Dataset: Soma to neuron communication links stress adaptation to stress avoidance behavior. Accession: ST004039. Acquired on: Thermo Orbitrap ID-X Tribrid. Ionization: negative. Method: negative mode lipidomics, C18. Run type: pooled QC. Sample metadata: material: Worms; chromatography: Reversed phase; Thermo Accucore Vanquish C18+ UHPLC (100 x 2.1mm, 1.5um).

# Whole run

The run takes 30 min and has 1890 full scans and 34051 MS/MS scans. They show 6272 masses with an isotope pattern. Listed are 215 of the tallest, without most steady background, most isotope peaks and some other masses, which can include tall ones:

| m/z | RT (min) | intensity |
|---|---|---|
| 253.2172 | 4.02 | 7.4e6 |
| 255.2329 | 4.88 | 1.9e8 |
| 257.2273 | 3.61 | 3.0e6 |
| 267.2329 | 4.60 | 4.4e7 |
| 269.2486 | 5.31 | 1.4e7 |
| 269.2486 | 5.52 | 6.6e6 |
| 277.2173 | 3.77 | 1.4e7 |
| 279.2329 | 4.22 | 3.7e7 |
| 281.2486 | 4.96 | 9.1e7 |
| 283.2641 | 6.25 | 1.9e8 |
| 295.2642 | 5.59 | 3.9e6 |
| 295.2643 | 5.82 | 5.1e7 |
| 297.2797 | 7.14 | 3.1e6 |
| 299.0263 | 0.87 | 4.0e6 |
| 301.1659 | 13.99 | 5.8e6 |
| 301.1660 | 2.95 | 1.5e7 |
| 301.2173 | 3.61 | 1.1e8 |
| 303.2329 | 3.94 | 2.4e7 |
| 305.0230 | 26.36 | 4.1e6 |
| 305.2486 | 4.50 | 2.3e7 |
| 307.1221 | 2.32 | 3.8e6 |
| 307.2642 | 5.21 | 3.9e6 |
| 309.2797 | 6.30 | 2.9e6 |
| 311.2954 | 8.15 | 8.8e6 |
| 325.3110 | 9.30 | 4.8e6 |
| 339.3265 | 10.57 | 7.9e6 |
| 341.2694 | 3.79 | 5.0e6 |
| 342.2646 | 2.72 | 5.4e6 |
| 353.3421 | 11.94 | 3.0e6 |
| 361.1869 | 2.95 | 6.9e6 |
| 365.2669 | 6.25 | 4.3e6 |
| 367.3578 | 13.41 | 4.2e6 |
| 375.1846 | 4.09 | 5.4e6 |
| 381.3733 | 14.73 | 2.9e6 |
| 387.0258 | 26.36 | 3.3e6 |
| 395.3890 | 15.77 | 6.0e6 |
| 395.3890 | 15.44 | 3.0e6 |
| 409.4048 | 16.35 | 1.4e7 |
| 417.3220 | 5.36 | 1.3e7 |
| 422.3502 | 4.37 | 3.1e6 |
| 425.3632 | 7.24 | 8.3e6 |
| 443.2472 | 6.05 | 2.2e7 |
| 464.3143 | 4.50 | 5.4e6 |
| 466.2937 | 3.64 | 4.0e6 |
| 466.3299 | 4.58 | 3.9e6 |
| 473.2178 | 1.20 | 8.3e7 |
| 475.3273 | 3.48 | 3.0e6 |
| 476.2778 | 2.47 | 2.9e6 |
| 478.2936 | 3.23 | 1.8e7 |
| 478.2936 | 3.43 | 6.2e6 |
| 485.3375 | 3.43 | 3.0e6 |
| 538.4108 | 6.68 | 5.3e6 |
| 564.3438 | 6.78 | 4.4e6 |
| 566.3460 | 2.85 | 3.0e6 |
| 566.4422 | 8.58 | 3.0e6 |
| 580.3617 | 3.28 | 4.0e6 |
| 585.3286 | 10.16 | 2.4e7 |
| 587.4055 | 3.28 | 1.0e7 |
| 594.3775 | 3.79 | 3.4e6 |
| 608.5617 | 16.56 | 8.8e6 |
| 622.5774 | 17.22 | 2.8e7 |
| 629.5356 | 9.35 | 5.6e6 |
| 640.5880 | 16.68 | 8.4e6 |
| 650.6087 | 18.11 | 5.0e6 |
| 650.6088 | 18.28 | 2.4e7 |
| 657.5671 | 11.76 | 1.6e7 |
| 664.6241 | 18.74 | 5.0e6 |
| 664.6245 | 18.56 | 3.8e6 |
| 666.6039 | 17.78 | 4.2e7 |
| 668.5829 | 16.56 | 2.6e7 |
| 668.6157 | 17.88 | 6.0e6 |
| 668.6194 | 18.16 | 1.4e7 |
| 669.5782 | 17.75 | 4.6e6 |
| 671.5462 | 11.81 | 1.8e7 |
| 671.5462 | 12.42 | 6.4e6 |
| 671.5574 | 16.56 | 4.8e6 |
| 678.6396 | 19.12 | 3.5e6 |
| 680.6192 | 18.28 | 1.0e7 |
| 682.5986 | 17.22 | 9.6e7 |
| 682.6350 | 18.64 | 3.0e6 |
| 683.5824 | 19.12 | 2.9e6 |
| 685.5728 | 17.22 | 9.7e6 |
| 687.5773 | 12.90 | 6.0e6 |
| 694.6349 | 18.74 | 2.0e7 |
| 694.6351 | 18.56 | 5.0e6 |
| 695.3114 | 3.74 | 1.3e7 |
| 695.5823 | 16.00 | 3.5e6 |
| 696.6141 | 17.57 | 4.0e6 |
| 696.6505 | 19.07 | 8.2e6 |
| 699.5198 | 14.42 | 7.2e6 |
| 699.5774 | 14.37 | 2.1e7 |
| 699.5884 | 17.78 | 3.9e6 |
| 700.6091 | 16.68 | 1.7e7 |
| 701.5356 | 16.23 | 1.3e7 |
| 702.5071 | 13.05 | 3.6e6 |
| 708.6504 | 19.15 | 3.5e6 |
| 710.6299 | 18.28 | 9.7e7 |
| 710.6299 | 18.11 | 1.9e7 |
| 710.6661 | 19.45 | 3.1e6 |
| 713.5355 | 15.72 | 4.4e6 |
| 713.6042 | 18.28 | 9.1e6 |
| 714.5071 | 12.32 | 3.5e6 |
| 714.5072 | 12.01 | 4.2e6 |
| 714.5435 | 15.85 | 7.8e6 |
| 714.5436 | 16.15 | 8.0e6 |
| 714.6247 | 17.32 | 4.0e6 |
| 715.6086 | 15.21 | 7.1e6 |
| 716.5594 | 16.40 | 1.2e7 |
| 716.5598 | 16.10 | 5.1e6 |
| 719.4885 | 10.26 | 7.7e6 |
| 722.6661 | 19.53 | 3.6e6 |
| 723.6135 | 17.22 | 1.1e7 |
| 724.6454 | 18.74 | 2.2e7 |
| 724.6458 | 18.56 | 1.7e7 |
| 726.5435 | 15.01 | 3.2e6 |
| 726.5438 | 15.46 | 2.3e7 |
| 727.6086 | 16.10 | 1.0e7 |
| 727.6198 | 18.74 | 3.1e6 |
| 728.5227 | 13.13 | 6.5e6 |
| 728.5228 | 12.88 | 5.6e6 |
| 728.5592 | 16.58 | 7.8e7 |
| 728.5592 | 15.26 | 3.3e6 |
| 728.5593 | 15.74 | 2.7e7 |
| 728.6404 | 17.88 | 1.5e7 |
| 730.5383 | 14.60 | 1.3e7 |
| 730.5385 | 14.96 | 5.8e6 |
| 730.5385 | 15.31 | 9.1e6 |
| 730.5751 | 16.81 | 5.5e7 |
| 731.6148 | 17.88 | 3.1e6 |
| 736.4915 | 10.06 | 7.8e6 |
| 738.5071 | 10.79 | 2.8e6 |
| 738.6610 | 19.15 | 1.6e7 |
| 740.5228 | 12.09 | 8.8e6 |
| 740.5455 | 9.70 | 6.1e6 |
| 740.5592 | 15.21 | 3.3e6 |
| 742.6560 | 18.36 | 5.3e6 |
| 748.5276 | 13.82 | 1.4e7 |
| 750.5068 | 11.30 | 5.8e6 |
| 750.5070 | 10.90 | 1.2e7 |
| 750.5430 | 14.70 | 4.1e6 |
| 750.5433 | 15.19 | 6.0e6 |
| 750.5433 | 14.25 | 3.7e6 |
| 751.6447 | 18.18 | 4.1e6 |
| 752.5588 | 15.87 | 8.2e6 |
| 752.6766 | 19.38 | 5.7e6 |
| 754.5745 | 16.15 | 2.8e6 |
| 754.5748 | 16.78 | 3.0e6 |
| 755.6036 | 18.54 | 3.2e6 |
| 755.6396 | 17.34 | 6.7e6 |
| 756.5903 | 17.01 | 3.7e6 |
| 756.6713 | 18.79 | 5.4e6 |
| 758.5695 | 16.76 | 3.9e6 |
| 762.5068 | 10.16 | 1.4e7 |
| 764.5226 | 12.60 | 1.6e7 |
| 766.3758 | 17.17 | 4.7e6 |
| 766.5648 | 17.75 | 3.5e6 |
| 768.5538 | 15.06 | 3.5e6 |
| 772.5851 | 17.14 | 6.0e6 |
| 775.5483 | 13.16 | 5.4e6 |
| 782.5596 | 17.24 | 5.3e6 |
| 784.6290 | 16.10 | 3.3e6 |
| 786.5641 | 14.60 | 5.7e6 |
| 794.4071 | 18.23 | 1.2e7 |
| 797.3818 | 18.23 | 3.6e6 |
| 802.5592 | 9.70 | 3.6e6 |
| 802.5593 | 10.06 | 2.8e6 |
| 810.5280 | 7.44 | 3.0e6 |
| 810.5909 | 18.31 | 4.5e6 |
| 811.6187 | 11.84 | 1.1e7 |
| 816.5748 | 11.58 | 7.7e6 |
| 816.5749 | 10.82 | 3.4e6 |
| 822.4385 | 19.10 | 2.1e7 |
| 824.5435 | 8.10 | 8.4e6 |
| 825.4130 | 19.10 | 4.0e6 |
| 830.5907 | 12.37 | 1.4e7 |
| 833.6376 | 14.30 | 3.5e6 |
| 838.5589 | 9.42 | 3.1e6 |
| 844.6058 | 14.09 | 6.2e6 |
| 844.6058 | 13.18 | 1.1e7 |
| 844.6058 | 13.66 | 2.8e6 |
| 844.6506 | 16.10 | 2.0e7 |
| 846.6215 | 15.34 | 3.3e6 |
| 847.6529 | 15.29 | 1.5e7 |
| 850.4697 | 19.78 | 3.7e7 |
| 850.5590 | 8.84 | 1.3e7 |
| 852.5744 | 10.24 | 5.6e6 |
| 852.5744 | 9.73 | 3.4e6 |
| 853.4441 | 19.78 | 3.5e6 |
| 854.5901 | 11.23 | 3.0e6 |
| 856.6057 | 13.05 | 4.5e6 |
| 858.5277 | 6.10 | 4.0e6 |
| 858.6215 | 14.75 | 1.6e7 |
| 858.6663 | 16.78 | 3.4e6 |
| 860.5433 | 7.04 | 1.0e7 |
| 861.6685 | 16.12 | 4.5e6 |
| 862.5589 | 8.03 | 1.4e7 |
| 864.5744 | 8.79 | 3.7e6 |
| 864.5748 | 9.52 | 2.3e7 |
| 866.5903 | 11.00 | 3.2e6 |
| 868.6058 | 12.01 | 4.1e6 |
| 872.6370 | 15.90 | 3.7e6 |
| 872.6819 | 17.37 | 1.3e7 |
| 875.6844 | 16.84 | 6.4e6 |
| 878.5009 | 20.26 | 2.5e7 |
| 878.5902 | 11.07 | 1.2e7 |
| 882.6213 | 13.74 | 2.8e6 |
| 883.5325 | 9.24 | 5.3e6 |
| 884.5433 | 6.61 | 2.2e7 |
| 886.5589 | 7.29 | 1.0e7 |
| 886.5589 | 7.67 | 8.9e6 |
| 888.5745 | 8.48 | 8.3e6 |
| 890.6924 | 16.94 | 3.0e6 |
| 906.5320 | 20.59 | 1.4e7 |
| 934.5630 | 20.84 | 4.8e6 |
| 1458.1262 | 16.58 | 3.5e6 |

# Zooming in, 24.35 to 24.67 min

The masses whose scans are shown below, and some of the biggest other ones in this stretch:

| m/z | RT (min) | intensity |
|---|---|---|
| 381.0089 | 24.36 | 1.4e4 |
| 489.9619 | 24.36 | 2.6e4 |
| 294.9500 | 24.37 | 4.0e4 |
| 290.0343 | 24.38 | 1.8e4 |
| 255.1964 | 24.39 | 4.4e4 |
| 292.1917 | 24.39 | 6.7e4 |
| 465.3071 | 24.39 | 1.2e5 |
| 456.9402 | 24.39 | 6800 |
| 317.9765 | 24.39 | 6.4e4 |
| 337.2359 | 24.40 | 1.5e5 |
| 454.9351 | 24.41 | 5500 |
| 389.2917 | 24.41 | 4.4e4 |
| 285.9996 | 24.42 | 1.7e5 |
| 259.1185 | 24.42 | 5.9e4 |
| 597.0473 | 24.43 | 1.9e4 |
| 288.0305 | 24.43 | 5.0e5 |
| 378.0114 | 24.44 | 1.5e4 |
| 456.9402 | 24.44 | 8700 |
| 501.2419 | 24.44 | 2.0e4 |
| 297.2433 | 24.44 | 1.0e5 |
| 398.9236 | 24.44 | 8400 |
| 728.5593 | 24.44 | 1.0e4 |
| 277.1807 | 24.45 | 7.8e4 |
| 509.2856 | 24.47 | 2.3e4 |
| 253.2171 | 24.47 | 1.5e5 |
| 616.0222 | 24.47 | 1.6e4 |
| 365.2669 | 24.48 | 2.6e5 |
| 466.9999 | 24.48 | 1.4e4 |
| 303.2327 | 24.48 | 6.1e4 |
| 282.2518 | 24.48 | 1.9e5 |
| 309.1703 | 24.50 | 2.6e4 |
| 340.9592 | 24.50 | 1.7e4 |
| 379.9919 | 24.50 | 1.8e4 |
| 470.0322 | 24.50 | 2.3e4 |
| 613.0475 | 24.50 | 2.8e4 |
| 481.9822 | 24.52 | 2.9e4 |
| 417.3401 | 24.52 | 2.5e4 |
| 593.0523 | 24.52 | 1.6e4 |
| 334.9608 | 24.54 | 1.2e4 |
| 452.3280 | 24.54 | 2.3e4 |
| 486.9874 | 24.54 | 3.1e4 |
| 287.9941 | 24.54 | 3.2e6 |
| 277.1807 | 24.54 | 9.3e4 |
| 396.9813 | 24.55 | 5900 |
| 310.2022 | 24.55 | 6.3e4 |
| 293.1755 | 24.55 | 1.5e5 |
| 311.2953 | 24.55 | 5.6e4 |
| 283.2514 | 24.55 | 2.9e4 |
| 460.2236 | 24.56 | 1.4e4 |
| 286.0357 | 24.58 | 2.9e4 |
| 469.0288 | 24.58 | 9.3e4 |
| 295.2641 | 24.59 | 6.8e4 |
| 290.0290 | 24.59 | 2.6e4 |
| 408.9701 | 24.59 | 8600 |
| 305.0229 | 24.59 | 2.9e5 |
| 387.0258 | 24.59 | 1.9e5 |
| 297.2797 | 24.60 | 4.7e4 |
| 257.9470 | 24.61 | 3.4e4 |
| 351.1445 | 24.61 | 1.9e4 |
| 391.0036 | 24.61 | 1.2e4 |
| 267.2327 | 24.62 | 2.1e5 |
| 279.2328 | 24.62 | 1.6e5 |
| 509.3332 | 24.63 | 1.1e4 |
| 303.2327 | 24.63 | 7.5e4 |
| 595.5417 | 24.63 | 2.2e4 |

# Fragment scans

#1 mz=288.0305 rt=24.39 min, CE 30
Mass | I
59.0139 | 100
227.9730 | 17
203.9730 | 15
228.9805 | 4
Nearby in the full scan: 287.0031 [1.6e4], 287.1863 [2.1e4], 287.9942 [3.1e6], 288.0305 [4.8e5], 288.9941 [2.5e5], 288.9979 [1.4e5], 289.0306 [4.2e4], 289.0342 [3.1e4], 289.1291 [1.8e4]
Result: Ranked ion formulas (unconfirmed): C7H15NO7PS- 0.12. The spectrum may be mixed.

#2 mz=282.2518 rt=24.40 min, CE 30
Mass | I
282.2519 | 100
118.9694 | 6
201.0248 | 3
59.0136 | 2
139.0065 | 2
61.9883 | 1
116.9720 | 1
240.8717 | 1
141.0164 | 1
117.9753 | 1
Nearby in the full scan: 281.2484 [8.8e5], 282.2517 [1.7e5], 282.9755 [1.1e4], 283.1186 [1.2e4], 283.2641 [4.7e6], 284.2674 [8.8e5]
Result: Best ion formula, uncertain: C18H33O2-. What was isolated is the M+1 isotope of that ion.

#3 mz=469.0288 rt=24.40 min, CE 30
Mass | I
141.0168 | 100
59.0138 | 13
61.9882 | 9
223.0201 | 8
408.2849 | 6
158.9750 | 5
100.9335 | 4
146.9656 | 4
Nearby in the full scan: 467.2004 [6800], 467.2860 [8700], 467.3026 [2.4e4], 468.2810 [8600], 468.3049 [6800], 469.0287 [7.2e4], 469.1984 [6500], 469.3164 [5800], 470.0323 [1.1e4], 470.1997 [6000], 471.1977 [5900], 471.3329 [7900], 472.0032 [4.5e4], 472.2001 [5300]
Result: Reads as salt cluster ion (C12H18O12Na5-). (p = 0.92)

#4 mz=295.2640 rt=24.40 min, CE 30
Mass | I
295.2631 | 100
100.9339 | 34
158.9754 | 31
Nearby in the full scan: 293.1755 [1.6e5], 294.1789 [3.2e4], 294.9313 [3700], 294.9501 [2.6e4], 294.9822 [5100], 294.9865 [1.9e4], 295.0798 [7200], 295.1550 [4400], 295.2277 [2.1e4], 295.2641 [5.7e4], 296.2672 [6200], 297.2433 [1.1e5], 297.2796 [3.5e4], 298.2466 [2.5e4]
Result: Best ion formula, uncertain: C19H35O2-. This scan alone may not settle the call. The spectrum may be mixed.

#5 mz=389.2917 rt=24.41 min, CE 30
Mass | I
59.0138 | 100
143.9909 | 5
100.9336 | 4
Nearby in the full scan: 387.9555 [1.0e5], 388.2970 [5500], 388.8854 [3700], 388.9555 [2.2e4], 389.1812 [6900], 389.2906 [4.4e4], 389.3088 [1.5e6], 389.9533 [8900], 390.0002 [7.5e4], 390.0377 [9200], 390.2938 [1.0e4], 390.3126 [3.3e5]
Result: Composition C21H41O6-; not identified further. This scan alone may not settle the call. (p = 0.95) The spectrum may be mixed.
Fragment ions:
- m/z 59.0138 C2H3O2-

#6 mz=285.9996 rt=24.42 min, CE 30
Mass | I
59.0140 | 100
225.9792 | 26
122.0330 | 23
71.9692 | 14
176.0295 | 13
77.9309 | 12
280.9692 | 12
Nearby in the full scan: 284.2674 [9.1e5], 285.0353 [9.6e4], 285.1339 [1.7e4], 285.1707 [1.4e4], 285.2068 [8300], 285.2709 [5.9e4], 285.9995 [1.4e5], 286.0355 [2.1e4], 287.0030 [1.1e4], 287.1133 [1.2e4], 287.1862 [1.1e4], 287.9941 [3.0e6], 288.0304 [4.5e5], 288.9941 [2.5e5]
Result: Neutral losses: C2H4O2 to 225.9792.

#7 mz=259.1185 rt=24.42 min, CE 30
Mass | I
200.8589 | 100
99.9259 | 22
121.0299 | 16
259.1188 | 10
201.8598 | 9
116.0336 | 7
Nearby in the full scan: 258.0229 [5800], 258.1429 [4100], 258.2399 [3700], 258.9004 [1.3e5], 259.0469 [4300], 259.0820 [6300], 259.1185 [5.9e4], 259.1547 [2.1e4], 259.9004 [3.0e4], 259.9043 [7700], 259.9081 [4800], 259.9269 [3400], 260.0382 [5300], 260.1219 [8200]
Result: Reads as inorganic or metal-containing ion. (p = 0.80) The spectrum may be mixed.

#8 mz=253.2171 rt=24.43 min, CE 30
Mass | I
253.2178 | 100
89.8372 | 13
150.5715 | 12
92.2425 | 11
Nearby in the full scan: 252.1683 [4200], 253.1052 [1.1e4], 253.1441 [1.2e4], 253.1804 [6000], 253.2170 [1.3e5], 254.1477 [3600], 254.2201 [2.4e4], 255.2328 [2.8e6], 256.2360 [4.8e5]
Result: Best ion formula, uncertain: C16H29O2-. This scan alone may not settle the call.

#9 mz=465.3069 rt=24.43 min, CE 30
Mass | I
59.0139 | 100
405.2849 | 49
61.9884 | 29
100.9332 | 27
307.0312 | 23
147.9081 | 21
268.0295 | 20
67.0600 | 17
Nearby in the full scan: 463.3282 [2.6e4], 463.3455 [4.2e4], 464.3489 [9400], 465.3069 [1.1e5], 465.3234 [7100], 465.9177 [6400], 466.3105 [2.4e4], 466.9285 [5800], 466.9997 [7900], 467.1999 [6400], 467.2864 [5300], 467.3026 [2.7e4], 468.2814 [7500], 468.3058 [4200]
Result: Ranked ion formulas (unconfirmed): C23H45O9- 0.26.

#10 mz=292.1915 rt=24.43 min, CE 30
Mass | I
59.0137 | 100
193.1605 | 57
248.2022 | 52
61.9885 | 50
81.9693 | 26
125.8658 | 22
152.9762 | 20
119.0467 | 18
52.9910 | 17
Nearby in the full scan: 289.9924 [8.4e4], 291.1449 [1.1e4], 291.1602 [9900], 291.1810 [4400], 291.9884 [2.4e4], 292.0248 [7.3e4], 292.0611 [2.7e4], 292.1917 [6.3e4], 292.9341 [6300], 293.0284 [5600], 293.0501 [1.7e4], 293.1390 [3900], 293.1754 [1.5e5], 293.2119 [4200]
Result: Best ion formula, uncertain: C17H26NO3-. Another ion of the same compound would help confirm this. (p = 0.71) The spectrum may be mixed.
Fragment ions:
- m/z 248.2022 C16H26NO- (loss of CO2)
- m/z 193.1605 C13H21O- (loss of C4H5NO2)
- m/z 59.0137 C2H3O2-

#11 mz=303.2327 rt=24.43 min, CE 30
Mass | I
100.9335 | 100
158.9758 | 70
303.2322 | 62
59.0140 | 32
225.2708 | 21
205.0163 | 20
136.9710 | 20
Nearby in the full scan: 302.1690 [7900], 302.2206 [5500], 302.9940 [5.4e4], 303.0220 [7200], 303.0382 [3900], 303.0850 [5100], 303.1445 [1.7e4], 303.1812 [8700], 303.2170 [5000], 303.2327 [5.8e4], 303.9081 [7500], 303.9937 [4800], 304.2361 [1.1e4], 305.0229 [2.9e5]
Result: Composition C20H31O2-; not identified further. This scan alone may not settle the call. Some main peaks are unassigned, so the spectrum may be mixed. The spectrum may be mixed.

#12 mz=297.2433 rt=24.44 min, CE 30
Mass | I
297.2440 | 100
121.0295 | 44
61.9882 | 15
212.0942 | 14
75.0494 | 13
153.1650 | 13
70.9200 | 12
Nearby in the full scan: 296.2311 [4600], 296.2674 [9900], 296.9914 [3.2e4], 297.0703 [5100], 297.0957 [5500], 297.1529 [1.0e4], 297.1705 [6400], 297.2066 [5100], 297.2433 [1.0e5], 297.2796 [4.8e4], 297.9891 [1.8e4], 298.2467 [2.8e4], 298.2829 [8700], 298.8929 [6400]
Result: Composition C18H33O3-; not identified further. This scan alone may not settle the call. The spectrum may be mixed.

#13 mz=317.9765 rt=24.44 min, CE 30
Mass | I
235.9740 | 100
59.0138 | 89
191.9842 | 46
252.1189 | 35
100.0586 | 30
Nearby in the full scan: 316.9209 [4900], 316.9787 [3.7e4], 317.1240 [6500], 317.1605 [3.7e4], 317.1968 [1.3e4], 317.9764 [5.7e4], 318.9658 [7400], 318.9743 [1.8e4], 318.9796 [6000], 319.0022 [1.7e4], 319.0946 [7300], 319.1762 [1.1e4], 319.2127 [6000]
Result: Reads as salt cluster ion (C6H11NO8PNaK-). This scan alone may not settle the call. (p = 0.93)

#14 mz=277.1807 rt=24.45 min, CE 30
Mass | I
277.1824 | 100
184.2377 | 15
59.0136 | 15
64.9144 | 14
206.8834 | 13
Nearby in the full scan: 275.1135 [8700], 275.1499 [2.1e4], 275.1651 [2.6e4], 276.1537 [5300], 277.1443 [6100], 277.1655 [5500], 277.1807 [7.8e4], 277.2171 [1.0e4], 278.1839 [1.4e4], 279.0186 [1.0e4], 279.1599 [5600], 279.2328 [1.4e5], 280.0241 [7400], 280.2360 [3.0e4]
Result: Best ion formula, uncertain: C17H25O3-.

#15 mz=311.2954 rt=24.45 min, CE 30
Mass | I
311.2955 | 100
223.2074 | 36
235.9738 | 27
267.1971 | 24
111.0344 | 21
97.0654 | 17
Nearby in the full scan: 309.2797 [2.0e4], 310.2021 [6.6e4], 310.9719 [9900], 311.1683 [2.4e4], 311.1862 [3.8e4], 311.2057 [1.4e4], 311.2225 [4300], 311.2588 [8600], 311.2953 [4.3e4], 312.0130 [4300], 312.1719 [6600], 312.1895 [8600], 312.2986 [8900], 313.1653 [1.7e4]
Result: Best ion formula, uncertain: C20H39O2-. The spectrum may be mixed.

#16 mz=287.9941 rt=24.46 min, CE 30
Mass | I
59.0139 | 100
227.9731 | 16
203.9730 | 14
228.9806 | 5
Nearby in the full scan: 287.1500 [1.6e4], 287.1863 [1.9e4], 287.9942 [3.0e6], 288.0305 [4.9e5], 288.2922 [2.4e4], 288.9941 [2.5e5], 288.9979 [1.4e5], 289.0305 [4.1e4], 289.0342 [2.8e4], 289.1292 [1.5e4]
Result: Neutral losses: C2H4O2 to 227.9731. Ranked ion formulas (unconfirmed): C8H8N3O5P2- 0.74. If right, neutral C8H9N3O5P2, [M-H]-. If C8H8N3O5P2-: assigned product ions: 227.9731 C6H4N3O3P2-, 203.9730 C4H4N3O3P2-, 59.0139 C2H3O2-.

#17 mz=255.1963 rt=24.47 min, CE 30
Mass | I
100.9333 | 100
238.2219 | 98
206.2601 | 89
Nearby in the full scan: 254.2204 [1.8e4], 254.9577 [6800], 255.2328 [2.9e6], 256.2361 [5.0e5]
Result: Best ion formula, uncertain: C15H27O3-. The spectrum may be mixed.

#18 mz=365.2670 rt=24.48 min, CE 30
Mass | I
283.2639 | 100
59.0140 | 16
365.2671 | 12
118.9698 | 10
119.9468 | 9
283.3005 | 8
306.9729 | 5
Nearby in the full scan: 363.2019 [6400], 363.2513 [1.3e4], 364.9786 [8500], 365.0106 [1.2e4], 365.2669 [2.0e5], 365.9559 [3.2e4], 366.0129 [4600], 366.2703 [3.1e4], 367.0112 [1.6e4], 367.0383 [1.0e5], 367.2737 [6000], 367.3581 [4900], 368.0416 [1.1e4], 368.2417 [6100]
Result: Best ion formula, uncertain: C20H38NaO4-. Another ion of the same compound would help confirm this. (p = 0.87).
Fragment ions:
- m/z 365.2671 precursor
- m/z 283.2639 C18H35O2- (loss of C2H3NaO2)
- m/z 59.0140 C2H3O2-

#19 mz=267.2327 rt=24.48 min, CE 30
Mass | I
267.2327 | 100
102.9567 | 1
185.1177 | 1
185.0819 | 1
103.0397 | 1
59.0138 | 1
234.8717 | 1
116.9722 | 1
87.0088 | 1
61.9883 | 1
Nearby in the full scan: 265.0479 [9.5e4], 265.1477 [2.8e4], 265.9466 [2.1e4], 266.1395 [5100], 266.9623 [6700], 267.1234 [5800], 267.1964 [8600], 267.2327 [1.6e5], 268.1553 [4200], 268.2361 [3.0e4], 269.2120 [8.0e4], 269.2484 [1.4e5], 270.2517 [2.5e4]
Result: Best ion formula, uncertain: C17H31O2-.

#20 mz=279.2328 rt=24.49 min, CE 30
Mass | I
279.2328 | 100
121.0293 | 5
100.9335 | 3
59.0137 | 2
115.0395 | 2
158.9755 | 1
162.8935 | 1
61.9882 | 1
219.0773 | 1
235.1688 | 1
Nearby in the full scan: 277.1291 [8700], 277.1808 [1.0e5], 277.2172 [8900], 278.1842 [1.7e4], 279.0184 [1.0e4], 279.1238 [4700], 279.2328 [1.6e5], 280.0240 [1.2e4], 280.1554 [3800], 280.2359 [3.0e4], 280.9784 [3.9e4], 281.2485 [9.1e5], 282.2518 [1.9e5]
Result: Composition C18H31O2-; not identified further.

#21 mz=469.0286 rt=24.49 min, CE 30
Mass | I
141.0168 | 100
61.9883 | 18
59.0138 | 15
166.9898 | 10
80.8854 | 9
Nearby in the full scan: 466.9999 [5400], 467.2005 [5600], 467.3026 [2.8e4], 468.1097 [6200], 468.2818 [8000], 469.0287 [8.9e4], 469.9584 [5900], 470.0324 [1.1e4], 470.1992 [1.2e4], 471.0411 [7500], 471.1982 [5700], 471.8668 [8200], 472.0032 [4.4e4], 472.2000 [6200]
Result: Reads as salt cluster ion (C12H18O12Na5-). (p = 0.92)

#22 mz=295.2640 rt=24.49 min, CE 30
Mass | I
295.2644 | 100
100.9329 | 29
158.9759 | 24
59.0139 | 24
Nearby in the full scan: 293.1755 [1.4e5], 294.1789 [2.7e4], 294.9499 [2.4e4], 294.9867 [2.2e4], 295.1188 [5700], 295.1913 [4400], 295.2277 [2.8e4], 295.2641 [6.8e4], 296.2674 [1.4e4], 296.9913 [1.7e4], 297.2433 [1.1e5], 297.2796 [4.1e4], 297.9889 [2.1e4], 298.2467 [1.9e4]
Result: Best ion formula, uncertain: C19H35O2-. This scan alone may not settle the call. The spectrum may be mixed.

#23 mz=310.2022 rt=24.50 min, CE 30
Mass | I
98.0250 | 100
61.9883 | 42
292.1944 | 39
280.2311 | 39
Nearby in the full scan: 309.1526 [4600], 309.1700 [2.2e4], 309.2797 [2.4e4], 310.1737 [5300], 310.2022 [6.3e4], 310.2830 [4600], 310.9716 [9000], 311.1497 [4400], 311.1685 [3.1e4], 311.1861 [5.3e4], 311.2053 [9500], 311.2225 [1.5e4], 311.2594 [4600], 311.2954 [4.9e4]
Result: Best ion formula, uncertain: C17H28NO4-. (p = 0.64).
Fragment ions:
- m/z 98.0250 C4H4NO2-

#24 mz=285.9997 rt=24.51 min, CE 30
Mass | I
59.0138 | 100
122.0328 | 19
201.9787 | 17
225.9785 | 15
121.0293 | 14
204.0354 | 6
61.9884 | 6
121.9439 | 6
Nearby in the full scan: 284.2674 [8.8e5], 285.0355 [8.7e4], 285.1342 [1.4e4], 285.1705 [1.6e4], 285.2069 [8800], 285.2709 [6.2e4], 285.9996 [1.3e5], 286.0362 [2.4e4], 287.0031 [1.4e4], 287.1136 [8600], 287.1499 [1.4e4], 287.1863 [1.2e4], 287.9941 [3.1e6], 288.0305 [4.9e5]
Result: Neutral losses: C2H4O2 to 225.9785. Ranked ion formulas (unconfirmed): C7H10Cl2N3O5- 0.31; C6H10ClN3O6P- 0.22.

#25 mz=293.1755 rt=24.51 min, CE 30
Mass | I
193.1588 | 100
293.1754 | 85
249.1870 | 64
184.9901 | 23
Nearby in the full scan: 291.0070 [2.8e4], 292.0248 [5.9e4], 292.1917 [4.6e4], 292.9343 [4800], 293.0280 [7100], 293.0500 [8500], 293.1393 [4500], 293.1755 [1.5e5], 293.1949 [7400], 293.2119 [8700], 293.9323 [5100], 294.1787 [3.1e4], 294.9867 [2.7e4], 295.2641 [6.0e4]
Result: C17H25O4-; most likely C17H26O4 as [M-H]-. No structure assigned. (p = 0.83).
Fragment ions:
- m/z 293.1754 precursor
- m/z 193.1588 C13H21O-

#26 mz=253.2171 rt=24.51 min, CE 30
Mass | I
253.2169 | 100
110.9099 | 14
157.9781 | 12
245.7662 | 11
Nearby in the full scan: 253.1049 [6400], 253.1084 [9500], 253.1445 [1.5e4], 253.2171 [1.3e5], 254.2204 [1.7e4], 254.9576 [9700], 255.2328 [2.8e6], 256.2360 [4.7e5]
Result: Composition C16H29O2-; not identified further. This scan alone may not settle the call.

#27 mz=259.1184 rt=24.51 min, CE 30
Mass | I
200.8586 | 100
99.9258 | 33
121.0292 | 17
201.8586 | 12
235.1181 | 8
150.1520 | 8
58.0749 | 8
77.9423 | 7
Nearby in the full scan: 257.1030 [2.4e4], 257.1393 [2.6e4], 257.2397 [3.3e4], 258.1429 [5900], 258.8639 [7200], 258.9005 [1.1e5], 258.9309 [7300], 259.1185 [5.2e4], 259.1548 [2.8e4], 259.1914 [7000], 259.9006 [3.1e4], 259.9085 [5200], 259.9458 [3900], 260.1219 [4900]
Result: Reads as inorganic or metal-containing ion. (p = 0.80) The spectrum may be mixed.

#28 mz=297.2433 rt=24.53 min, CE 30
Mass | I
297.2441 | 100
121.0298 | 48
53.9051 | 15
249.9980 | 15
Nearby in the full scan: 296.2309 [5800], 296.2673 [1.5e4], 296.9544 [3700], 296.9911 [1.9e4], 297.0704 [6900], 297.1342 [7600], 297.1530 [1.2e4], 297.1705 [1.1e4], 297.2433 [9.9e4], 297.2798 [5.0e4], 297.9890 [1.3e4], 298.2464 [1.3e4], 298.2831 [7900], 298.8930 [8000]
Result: Composition C18H33O3-; not identified further. This scan alone may not settle the call. The spectrum may be mixed.

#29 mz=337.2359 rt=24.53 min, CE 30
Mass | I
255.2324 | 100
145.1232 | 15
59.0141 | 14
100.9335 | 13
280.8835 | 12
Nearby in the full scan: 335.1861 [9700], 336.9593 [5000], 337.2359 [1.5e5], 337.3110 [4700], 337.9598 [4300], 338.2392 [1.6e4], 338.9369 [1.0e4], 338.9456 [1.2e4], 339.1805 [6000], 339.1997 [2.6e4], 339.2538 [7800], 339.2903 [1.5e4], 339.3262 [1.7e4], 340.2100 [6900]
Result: Best ion formula, uncertain: C18H34NaO4-. Another ion of the same compound would help confirm this. (p = 0.81).
Fragment ions:
- m/z 255.2324 C16H31O2- (loss of C2H3NaO2)
- m/z 145.1232 C8H17O2-
- m/z 59.0141 C2H3O2-

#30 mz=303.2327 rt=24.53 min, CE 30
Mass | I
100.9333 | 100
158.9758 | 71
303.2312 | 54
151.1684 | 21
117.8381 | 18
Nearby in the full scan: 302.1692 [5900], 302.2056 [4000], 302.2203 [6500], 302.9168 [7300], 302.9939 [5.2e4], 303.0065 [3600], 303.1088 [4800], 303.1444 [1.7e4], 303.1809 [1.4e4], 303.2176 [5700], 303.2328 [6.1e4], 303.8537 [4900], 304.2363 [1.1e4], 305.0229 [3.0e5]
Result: Best ion formula, uncertain: C20H31O2-. This scan alone may not settle the call. Some main peaks are unassigned, so the spectrum may be mixed. The spectrum may be mixed.

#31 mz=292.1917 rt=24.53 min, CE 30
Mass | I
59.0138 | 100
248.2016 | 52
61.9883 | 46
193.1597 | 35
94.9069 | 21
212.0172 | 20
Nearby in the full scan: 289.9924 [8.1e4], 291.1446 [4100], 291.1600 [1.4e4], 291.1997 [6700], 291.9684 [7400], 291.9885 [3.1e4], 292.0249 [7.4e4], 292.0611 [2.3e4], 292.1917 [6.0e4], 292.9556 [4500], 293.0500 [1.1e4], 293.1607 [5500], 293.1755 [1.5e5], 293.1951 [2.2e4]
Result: Best ion formula, uncertain: C17H26NO3-. Another ion of the same compound would help confirm this. (p = 0.69) The spectrum may be mixed.
Fragment ions:
- m/z 248.2016 C16H26NO- (loss of CO2)
- m/z 193.1597 C13H21O- (loss of C4H5NO2)
- m/z 59.0138 C2H3O2-

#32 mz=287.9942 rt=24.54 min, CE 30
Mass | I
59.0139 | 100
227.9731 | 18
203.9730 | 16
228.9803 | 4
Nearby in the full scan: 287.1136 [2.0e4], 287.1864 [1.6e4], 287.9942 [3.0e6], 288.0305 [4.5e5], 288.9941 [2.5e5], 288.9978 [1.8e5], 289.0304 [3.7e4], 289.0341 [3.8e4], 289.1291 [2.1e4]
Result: Neutral losses: C2H4O2 to 227.9731. Ranked ion formulas (unconfirmed): C8H8N3O5P2- 0.58. If right, neutral C8H9N3O5P2, [M-H]-. If C8H8N3O5P2-: fragment formulas: 227.9731 C6H4N3O3P2-, 203.9730 C4H4N3O3P2-, 59.0139 C2H3O2-.

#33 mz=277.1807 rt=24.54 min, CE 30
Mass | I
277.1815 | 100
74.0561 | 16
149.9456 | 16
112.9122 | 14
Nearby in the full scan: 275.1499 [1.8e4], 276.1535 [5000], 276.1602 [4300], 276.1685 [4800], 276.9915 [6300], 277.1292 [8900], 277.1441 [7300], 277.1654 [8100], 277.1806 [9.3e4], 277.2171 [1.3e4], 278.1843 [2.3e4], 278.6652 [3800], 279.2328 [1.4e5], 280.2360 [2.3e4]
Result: Best ion formula, uncertain: C17H25O3-. This scan alone may not settle the call.

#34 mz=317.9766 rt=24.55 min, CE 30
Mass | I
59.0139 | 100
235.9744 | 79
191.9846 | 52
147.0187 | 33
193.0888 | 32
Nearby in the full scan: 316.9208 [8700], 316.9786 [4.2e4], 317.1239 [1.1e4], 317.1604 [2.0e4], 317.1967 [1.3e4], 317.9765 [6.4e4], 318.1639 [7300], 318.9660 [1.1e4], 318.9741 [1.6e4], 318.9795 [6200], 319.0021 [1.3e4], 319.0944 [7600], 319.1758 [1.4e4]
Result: Reads as salt cluster ion (C6H11NO8PNaK-). This scan alone may not settle the call. (p = 0.93)

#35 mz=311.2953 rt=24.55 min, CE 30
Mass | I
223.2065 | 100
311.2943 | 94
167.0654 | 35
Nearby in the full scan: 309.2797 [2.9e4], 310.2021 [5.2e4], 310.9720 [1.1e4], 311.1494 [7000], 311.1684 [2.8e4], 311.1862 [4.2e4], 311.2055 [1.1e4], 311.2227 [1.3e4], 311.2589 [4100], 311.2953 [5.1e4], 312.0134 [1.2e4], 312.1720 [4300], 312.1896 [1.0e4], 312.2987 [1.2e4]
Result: Composition C20H39O2-; not identified further. This scan alone may not settle the call. (p = 0.97) The spectrum may be mixed.
Fragment ions:
- m/z 311.2943 precursor
- m/z 223.2065 C15H27O- (loss of C5H12O)

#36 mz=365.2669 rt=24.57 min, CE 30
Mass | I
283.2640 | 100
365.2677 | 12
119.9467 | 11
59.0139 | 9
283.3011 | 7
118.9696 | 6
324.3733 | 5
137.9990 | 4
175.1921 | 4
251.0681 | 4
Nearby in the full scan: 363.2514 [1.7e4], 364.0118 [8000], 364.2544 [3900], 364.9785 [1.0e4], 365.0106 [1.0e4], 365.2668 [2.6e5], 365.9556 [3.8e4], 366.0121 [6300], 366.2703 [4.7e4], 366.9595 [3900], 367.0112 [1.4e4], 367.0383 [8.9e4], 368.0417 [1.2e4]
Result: Best ion formula, uncertain: C20H38NaO4-. Another ion of the same compound would help confirm this. (p = 0.71).
Fragment ions:
- m/z 365.2677 precursor
- m/z 283.2640 C18H35O2- (loss of C2H3NaO2)
- m/z 59.0139 C2H3O2-

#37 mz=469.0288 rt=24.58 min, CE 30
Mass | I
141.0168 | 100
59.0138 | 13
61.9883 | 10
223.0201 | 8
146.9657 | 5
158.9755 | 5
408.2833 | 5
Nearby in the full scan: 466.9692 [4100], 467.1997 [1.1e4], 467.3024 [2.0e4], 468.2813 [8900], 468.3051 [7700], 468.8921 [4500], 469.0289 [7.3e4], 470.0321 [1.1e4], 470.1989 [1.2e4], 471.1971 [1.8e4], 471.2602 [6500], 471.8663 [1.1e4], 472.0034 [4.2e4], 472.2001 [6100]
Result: Reads as salt cluster ion (C12H18O12Na5-). (p = 0.92)

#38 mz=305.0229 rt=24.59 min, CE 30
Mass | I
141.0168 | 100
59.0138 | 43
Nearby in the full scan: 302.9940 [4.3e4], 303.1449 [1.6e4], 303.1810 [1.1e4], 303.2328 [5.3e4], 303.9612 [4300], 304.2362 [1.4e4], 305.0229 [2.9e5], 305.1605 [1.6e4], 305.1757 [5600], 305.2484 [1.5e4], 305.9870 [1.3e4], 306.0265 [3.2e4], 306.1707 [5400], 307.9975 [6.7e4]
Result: Reads as salt cluster ion (C8H12O8Na3-). (p = 0.97)

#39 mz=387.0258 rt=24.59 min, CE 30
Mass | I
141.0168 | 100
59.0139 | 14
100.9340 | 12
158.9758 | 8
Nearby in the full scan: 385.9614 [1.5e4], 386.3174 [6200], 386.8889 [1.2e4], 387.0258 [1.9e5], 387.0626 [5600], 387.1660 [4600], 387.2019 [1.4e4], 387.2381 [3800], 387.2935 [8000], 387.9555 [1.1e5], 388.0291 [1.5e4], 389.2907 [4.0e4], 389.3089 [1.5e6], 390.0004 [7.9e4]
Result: Reads as salt cluster ion (C10H15O10Na4-). (p = 0.86)

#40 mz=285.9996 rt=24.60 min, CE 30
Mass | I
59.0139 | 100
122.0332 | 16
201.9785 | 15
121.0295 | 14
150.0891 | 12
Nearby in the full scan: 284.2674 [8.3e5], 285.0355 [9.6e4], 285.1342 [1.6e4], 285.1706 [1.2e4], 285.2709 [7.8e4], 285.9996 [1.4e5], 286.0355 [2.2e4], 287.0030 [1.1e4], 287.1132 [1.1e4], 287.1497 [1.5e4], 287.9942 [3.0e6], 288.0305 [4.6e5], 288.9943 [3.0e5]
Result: Ranked ion formulas (unconfirmed): C7H10Cl2N3O5- 0.14; C6H10ClN3O6P- 0.11; C5H10N3O7P2- 0.08.

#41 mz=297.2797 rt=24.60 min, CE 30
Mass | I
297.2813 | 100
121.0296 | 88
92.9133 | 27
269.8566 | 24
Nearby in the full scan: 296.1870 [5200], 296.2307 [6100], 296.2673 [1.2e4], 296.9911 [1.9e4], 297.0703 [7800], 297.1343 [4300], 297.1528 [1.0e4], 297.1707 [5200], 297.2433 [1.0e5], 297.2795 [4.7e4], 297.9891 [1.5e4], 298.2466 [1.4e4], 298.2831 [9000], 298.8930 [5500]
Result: Best ion formula, uncertain: C19H37O2-. The spectrum may be mixed.

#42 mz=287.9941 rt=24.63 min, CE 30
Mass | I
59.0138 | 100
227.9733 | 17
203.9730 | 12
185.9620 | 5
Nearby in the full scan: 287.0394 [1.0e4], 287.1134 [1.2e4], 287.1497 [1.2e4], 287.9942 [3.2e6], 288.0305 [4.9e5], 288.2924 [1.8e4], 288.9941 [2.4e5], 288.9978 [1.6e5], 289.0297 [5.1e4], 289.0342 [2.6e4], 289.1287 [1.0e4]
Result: Neutral losses: C2H4O2 to 227.9733. Ranked ion formulas (unconfirmed): C8H8N3O5P2- 0.62. If right, neutral C8H9N3O5P2, [M-H]-. If C8H8N3O5P2-: fragment formulas: 227.9733 C6H4N3O3P2-, 203.9730 C4H4N3O3P2-, 59.0138 C2H3O2-.

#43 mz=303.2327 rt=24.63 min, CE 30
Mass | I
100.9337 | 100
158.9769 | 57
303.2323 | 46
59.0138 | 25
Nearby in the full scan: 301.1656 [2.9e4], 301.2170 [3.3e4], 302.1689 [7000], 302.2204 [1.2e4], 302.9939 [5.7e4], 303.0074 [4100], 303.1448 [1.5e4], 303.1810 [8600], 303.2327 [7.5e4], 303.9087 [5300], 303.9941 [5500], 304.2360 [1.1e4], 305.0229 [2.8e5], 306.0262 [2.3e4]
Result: Composition C20H31O2-; not identified further. This scan alone may not settle the call. Some main peaks are unassigned, so the spectrum may be mixed. The spectrum may be mixed.

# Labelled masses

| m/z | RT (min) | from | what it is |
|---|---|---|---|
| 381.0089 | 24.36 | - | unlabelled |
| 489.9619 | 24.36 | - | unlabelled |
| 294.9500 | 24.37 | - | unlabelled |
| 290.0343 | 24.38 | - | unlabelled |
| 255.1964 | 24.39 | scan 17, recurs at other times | tentatively C15H27O3- (the spectrum may be mixed) (perhaps background, or a peak's tail) |
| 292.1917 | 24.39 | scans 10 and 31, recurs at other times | tentatively C17H26NO3- (the spectrum may be mixed) (perhaps background, or a peak's tail) |
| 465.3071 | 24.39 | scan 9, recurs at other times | unlabelled (perhaps background, or a peak's tail) |
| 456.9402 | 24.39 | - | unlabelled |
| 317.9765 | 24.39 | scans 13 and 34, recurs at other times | probably a salt cluster ion (perhaps background, or a peak's tail) |
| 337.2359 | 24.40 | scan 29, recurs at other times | tentatively C18H34NaO4- (perhaps background, or a peak's tail) |
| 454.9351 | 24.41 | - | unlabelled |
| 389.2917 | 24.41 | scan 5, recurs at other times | probably C21H41O6- (the spectrum may be mixed) (perhaps background, or a peak's tail) |
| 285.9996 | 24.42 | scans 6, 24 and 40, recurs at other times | unlabelled (perhaps background, or a peak's tail) |
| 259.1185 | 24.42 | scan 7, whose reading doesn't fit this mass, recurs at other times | unlabelled (perhaps background, or a peak's tail) |
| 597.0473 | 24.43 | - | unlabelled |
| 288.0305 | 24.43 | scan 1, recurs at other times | unlabelled (perhaps background, or a peak's tail) |
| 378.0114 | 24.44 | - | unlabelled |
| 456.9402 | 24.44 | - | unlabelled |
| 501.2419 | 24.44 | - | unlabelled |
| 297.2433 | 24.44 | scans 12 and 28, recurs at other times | probably C18H33O3- (the spectrum may be mixed) (perhaps background, or a peak's tail) |
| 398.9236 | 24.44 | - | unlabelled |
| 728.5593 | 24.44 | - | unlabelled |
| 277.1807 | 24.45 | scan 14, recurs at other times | tentatively C17H25O3- (perhaps background, or a peak's tail) |
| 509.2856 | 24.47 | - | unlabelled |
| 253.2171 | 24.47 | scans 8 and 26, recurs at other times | tentatively C16H29O2- (perhaps background, or a peak's tail) |
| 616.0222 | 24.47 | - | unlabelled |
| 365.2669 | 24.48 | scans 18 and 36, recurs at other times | tentatively C20H38NaO4- (perhaps background, or a peak's tail) |
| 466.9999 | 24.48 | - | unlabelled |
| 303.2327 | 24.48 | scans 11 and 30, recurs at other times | probably C20H31O2- (the spectrum may be mixed) (perhaps background, or a peak's tail) |
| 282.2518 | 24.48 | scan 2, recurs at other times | perhaps an isotope peak of C18H33O2- (perhaps background, or a peak's tail) |
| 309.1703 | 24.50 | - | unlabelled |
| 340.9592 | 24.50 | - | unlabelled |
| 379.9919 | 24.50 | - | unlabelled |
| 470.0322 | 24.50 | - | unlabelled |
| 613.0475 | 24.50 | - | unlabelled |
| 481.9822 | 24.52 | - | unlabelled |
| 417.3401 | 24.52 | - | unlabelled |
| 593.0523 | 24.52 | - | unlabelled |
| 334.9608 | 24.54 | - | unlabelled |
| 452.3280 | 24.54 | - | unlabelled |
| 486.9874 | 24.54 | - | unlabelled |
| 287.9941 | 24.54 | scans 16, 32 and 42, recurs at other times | unlabelled (perhaps background, or a peak's tail) |
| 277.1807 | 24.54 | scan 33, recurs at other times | tentatively C17H25O3- (perhaps background, or a peak's tail) |
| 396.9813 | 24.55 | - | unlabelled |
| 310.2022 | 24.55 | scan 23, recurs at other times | tentatively C17H28NO4- (perhaps background, or a peak's tail) |
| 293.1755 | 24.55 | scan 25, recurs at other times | probably C17H26O4 [M-H]- (perhaps background, or a peak's tail) |
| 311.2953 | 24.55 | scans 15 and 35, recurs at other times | tentatively C20H39O2- (the spectrum may be mixed) (perhaps background, or a peak's tail) |
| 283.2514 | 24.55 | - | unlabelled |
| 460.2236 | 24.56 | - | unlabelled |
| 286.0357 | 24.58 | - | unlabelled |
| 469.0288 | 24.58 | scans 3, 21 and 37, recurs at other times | probably a salt cluster ion (perhaps background, or a peak's tail) |
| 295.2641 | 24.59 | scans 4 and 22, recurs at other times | tentatively C19H35O2- (the spectrum may be mixed) (perhaps background, or a peak's tail) |
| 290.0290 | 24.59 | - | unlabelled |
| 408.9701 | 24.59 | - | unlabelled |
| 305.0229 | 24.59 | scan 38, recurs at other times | probably a salt cluster ion (perhaps background, or a peak's tail) |
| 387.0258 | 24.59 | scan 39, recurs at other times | probably a salt cluster ion (perhaps background, or a peak's tail) |
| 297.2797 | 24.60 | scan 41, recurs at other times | tentatively C19H37O2- (the spectrum may be mixed) (perhaps background, or a peak's tail) |
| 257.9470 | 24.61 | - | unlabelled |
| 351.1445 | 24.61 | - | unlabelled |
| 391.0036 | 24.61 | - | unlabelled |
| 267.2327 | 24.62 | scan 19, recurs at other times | tentatively C17H31O2- (perhaps background, or a peak's tail) |
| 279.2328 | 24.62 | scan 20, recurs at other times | probably C18H31O2- (perhaps background, or a peak's tail) |
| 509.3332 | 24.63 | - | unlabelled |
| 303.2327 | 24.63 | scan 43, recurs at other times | probably C20H31O2- (the spectrum may be mixed) (perhaps background, or a peak's tail) |
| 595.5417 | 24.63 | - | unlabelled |